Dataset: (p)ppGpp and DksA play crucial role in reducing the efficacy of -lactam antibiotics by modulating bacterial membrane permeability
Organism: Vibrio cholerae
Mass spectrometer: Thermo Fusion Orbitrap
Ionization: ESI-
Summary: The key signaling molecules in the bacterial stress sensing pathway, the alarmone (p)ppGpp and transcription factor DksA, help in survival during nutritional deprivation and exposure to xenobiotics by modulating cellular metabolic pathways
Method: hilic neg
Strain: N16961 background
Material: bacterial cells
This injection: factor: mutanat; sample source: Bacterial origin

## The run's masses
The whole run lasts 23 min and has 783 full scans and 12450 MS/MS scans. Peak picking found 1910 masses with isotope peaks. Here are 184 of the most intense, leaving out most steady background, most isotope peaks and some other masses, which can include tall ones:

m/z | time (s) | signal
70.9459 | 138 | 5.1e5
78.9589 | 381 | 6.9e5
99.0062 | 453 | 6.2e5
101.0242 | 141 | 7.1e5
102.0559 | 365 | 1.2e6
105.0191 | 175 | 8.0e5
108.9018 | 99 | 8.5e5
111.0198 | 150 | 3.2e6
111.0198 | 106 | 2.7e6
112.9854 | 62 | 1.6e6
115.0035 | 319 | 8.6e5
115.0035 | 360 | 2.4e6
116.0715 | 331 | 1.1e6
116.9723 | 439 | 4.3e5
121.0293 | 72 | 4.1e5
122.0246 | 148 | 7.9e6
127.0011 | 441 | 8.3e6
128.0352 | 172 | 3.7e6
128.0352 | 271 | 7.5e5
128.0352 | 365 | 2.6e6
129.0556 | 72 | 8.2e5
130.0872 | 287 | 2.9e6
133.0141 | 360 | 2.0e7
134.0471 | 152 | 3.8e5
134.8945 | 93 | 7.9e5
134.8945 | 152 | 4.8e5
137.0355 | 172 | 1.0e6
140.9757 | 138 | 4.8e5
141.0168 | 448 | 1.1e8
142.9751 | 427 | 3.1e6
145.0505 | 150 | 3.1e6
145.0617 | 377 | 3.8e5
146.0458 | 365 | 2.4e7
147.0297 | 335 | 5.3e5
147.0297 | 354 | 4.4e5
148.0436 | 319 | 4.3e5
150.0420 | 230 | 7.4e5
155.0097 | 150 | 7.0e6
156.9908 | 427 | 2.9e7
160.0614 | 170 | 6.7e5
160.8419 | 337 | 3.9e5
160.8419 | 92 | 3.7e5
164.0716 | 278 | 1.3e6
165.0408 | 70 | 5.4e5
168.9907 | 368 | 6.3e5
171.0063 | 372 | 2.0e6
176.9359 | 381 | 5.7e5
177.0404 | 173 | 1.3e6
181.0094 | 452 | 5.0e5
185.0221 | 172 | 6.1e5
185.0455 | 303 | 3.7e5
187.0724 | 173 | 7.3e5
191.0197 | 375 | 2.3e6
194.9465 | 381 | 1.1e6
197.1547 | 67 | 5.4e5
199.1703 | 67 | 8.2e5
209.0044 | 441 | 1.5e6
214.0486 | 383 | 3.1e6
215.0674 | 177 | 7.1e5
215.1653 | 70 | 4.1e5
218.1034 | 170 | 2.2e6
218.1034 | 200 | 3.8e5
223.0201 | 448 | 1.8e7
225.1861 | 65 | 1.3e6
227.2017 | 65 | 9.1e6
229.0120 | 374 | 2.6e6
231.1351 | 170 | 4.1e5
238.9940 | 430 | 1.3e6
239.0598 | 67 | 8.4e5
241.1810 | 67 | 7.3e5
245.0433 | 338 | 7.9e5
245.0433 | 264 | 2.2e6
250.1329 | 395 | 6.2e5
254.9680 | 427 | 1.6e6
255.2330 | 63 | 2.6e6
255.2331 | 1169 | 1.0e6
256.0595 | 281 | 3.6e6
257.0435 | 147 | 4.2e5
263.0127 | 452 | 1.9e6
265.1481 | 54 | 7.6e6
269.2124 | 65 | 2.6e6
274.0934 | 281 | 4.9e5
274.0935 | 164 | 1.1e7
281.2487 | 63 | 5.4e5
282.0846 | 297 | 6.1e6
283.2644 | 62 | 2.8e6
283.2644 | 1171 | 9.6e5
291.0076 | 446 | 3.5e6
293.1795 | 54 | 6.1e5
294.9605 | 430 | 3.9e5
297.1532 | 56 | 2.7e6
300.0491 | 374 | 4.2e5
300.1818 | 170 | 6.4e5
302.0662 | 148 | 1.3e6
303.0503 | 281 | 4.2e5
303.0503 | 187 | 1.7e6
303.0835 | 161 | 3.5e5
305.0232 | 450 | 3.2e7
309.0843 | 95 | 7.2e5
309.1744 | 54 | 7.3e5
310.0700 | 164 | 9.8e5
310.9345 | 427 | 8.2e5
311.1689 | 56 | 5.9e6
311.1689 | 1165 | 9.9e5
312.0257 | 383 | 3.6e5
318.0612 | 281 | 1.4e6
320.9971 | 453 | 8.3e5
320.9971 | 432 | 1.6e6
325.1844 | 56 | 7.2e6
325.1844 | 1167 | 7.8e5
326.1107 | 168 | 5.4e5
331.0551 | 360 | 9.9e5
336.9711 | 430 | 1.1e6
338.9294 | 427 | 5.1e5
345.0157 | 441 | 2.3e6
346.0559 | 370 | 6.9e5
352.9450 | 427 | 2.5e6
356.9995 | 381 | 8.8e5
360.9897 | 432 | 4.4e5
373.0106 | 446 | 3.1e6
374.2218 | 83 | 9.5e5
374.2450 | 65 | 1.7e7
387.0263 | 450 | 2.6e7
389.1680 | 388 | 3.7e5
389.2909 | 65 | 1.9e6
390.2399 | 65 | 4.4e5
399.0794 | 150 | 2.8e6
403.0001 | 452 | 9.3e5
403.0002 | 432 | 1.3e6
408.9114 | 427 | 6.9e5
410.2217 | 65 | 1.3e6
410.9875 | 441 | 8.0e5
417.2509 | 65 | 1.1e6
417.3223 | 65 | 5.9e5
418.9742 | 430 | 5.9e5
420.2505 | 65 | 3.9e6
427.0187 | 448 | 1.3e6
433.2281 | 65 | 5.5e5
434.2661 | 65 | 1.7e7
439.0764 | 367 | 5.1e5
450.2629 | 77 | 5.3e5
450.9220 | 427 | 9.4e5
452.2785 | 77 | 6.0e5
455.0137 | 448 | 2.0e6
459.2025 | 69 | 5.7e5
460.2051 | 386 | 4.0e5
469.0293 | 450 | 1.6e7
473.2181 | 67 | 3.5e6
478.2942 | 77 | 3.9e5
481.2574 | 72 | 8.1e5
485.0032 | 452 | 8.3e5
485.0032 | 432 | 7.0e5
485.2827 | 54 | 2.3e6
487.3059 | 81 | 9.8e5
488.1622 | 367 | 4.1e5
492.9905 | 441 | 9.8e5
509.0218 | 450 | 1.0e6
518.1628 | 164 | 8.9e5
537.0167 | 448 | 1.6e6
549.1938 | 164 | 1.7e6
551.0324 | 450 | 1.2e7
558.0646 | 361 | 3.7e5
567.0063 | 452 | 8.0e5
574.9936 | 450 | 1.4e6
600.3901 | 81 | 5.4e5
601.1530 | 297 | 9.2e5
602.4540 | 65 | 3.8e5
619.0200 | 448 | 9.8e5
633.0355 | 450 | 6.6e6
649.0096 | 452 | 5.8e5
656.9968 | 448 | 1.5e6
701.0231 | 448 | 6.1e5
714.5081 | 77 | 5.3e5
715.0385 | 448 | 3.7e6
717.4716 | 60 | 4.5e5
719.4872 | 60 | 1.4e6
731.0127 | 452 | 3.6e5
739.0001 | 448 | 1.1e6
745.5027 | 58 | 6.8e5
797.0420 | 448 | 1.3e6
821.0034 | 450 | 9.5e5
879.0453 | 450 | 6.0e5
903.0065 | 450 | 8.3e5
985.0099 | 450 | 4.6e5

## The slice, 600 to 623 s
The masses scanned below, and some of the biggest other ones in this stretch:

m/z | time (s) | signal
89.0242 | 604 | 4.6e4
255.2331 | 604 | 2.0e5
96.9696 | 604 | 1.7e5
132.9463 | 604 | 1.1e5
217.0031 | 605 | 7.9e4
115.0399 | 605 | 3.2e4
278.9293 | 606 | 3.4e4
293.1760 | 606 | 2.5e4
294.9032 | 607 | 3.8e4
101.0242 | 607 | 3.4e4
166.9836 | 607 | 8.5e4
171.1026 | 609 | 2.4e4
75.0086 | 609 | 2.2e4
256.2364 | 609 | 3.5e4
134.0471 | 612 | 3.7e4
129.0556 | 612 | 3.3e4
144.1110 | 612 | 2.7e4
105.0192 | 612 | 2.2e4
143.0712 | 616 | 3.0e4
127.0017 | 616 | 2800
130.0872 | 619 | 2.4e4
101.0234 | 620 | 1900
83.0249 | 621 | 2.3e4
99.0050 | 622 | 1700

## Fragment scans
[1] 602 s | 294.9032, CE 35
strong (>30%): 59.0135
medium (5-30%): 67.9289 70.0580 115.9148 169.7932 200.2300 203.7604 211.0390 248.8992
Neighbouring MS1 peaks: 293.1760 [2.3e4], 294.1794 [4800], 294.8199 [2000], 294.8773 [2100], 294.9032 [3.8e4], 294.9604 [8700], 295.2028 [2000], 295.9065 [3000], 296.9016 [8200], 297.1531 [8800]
Reads as salt cluster ion (C4H6O8ClK2-). This scan alone may not settle the call. (p = 0.93)

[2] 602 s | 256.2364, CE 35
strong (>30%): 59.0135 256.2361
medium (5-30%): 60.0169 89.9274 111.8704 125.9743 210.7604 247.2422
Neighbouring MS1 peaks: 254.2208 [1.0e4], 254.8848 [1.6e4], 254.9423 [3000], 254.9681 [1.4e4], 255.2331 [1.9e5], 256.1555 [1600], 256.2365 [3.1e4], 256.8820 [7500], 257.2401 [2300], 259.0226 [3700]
The ion is C16H31O2-. What was isolated is the M+1 isotope of that ion. (p = 0.98)

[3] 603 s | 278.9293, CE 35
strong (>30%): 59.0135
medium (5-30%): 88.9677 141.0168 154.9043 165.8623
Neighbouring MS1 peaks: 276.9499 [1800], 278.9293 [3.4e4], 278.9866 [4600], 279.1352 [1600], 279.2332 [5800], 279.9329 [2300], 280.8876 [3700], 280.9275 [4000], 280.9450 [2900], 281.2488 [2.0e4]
Reads as salt cluster ion (C4H6O8ClNaK-). This scan alone may not settle the call. (p = 0.94)

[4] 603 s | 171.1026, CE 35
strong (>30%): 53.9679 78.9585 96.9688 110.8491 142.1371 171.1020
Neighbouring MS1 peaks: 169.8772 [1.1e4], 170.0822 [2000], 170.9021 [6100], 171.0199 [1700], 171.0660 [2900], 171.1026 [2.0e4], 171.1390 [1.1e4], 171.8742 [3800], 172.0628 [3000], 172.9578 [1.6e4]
Tentative composition C9H15O3-. Much of the strong signal is not assigned to this ion. The spectrum may be mixed.

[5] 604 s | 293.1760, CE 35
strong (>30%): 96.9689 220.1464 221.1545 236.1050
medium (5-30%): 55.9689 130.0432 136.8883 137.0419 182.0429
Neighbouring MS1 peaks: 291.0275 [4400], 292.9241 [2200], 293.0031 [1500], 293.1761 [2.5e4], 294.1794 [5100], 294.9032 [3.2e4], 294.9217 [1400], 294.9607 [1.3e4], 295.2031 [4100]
The ion is C17H25O4-. This scan alone may not settle the call. (p = 0.98).
Annotated peaks:
  m/z 220.1464 C14H20O2-•
  m/z 221.1545 C14H21O2- loss of C3H4O2
  m/z 236.1050 C13H16O4-•

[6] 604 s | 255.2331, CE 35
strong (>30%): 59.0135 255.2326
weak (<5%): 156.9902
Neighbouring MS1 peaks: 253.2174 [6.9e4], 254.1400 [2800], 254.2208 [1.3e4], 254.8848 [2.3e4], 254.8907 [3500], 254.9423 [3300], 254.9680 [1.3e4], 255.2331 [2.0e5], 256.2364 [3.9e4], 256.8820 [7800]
Likely formula C16H32O2 ([M-H]-, ion C16H31O2-). This scan alone may not settle the call. (p = 0.89).
Chance of each structure for C16H32O2 [M-H]-:
  0.13 Tetradecyl acetate, CCCCCCCCCCCCCCOC(C)=O
  0.03 tetradecan-2-yl acetate, CCCCCCCCCCCCC(C)OC(C)=O
  0.84 not listed
Annotated peaks:
  m/z 59.0135 C2H3O2-
  m/z 255.2326 precursor

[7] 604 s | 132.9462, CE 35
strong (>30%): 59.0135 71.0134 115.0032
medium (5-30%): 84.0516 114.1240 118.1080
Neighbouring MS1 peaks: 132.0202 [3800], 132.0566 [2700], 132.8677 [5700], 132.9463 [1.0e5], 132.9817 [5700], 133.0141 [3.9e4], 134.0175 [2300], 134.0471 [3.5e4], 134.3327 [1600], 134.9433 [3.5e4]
Unknown.

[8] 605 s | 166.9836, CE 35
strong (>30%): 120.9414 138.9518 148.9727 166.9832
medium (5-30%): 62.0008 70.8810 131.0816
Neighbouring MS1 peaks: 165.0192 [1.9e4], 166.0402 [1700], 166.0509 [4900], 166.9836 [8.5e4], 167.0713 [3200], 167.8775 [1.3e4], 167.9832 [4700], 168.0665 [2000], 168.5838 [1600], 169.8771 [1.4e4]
Reads as inorganic or metal-containing ion. This scan alone may not settle the call. (p = 0.78)

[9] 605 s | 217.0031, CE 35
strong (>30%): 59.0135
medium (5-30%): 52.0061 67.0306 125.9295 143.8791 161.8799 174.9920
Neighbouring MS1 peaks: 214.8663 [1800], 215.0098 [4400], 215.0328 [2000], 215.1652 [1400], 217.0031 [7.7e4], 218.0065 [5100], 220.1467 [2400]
Neutral losses: C2H2O to 174.9920. Candidate ion formulas, none certain: C4H11O6P2- 0.18.

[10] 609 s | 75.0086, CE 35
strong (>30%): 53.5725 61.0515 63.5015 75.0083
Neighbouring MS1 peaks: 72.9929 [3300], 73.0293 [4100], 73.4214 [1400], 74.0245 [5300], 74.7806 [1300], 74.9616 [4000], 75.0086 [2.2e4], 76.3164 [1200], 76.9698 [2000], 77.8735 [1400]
The ion is C2H3O3-. Possibly formed in the source. Much of the strong signal is not assigned to this ion.

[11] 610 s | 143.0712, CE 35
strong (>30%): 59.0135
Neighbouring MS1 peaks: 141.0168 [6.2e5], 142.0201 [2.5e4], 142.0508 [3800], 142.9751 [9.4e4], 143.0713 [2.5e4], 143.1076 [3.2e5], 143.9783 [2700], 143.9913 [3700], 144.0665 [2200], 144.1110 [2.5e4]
Likely formula C7H12O3 ([M-H]-, ion C7H11O3-). (p = 0.70) The spectrum may be mixed.
Annotated peaks:
  m/z 59.0135 C2H3O2- loss of C5H8O

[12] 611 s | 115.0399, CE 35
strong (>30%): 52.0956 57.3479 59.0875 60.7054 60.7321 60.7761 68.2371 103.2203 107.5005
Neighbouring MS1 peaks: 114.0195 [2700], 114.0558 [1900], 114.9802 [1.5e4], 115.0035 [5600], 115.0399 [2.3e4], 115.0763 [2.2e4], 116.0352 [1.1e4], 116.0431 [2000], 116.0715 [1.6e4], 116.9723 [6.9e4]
The ion is C5H7O3-. This scan alone may not settle the call. Much of the strong signal is not assigned to this ion. The spectrum may be mixed.

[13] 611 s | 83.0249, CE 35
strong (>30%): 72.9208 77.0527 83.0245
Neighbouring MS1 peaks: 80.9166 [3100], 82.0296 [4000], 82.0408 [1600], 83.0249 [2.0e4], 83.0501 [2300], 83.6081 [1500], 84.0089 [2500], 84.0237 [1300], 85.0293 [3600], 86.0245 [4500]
Tentative composition C3H3N2O-. This scan alone may not settle the call.

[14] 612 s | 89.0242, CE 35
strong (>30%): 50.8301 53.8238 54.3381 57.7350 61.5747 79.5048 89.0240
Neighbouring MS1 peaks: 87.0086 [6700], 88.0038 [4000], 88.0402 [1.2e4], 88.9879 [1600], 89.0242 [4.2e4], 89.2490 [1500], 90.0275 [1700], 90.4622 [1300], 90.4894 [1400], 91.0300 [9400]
Tentative composition C3H5O3-. Possibly formed in the source. Much of the strong signal is not assigned to this ion.

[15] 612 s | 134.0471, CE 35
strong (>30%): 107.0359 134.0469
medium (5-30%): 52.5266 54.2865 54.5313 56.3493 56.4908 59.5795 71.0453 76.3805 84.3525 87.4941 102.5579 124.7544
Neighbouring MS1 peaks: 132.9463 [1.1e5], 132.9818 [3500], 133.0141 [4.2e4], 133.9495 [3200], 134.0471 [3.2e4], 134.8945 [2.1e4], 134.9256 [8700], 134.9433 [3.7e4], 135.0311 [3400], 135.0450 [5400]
The ion is C5H4N5-. Much of the strong signal is not assigned to this ion.

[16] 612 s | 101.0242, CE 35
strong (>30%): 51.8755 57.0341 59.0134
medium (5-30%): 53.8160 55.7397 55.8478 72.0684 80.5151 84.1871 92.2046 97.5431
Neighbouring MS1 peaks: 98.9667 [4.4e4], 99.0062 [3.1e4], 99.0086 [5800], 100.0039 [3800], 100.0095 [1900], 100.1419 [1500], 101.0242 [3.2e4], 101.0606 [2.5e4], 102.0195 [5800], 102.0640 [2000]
Tentative composition C4H5O3-. Much of the strong signal is not assigned to this ion.

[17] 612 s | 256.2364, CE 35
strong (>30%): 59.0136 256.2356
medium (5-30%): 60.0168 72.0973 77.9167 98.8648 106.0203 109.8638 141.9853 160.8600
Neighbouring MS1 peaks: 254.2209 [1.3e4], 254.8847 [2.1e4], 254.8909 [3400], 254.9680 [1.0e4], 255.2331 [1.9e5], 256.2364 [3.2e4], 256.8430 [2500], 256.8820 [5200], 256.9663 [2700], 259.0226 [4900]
Likely formula C16H32O2 ([M-H]-, ion C16H31O2-). What was isolated is the M+1 isotope of that ion. (p = 0.74)

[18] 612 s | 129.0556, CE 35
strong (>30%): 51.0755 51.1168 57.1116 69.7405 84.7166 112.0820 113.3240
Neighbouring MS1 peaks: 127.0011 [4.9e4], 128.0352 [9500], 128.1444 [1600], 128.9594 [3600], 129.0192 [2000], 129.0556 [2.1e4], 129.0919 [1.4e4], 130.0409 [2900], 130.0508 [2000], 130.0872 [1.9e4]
Tentative composition C6H9O3-. This scan alone may not settle the call. Much of the strong signal is not assigned to this ion.

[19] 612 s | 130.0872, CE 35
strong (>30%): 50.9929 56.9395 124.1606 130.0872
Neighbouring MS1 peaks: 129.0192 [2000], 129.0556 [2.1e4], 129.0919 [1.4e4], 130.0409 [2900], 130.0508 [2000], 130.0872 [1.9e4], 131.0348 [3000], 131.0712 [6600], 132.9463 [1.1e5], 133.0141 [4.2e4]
Tentative composition C6H12NO2-. Much of the strong signal is not assigned to this ion.

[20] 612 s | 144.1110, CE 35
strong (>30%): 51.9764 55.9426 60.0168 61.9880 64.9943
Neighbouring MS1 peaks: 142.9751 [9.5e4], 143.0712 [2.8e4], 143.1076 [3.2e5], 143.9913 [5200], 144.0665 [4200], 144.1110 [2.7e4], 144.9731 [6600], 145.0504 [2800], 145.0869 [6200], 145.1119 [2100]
The ion is C8H15O2-. What was isolated is the M+1 isotope of that ion.

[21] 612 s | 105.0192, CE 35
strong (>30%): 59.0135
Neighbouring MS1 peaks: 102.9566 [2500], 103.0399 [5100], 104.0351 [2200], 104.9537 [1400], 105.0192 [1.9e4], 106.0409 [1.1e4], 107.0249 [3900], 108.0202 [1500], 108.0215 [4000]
The ion is C3H5O4-. This scan alone may not settle the call. (p = 0.98).
Annotated peaks:
  m/z 59.0135 C2H3O2- loss of CH2O2

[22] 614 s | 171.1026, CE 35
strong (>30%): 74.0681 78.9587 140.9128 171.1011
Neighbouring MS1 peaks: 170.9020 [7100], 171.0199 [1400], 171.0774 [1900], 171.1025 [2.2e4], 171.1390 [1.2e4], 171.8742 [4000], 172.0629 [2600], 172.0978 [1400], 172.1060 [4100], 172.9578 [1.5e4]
Tentative composition C9H15O3-. Much of the strong signal is not assigned to this ion. The spectrum may be mixed.

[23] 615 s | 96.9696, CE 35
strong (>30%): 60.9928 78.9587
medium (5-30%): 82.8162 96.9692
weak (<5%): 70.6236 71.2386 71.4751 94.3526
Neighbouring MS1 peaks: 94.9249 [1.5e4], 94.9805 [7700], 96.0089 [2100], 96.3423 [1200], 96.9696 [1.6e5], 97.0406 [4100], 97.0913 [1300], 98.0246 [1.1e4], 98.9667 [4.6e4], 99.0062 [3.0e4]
Tentative composition CH2ClO3-. This scan alone may not settle the call. (p = 0.71).
Chance of each structure:
  0.19 chloromethanetriol, OC(O)(O)Cl as [M-H]-
  0.03 Carbonic acid, O=C(O)O as [M+Cl]-
  0.78 not listed
Annotated peaks:
  m/z 60.9928 CHO3- loss of HCl
  m/z 78.9587 CClO2- loss of H2O
  m/z 96.9692 precursor

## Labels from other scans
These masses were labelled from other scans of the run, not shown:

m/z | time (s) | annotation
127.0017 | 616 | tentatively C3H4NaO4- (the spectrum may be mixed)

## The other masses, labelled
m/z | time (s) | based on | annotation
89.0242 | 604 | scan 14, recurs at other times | tentatively C3H5O3- (the spectrum may be mixed) (perhaps background, or a peak's tail)
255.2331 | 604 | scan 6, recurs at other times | probably C16H32O2 [M-H]- (perhaps background, or a peak's tail)
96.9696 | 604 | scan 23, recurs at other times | tentatively CH2ClO3- (perhaps background, or a peak's tail)
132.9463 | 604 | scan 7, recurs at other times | unassigned (perhaps background, or a peak's tail)
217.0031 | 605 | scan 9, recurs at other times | unassigned (perhaps background, or a peak's tail)
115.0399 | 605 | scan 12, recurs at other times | probably C5H7O3- (the spectrum may be mixed) (perhaps background, or a peak's tail)
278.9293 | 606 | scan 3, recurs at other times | probably a salt cluster ion (perhaps background, or a peak's tail)
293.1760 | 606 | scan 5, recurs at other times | probably C17H25O4- (perhaps background, or a peak's tail)
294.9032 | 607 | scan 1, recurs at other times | probably a salt cluster ion (perhaps background, or a peak's tail)
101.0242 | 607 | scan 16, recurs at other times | tentatively C4H5O3- (the spectrum may be mixed) (perhaps background, or a peak's tail)
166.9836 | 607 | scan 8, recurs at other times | probably an inorganic or metal-containing ion (perhaps background, or a peak's tail)
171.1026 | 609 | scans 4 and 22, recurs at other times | tentatively C9H15O3- (the spectrum may be mixed) (perhaps background, or a peak's tail)
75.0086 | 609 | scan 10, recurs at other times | probably C2H3O3- (the spectrum may be mixed) (perhaps background, or a peak's tail)
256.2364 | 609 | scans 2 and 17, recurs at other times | perhaps an isotope peak of C16H31O2- (perhaps background, or a peak's tail)
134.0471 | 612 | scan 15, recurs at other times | probably C5H4N5- (the spectrum may be mixed) (perhaps background, or a peak's tail)
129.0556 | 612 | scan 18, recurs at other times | tentatively C6H9O3- (the spectrum may be mixed) (perhaps background, or a peak's tail)
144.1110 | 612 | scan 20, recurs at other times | perhaps an isotope peak of C8H15O2- (perhaps background, or a peak's tail)
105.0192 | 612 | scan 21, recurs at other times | probably C3H5O4- (perhaps background, or a peak's tail)
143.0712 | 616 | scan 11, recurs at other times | probably C7H12O3 [M-H]- (the spectrum may be mixed) (perhaps background, or a peak's tail)
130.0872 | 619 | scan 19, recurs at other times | tentatively C6H12NO2- (the spectrum may be mixed) (perhaps background, or a peak's tail)
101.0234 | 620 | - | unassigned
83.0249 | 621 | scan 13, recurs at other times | tentatively C3H3N2O- (perhaps background, or a peak's tail)
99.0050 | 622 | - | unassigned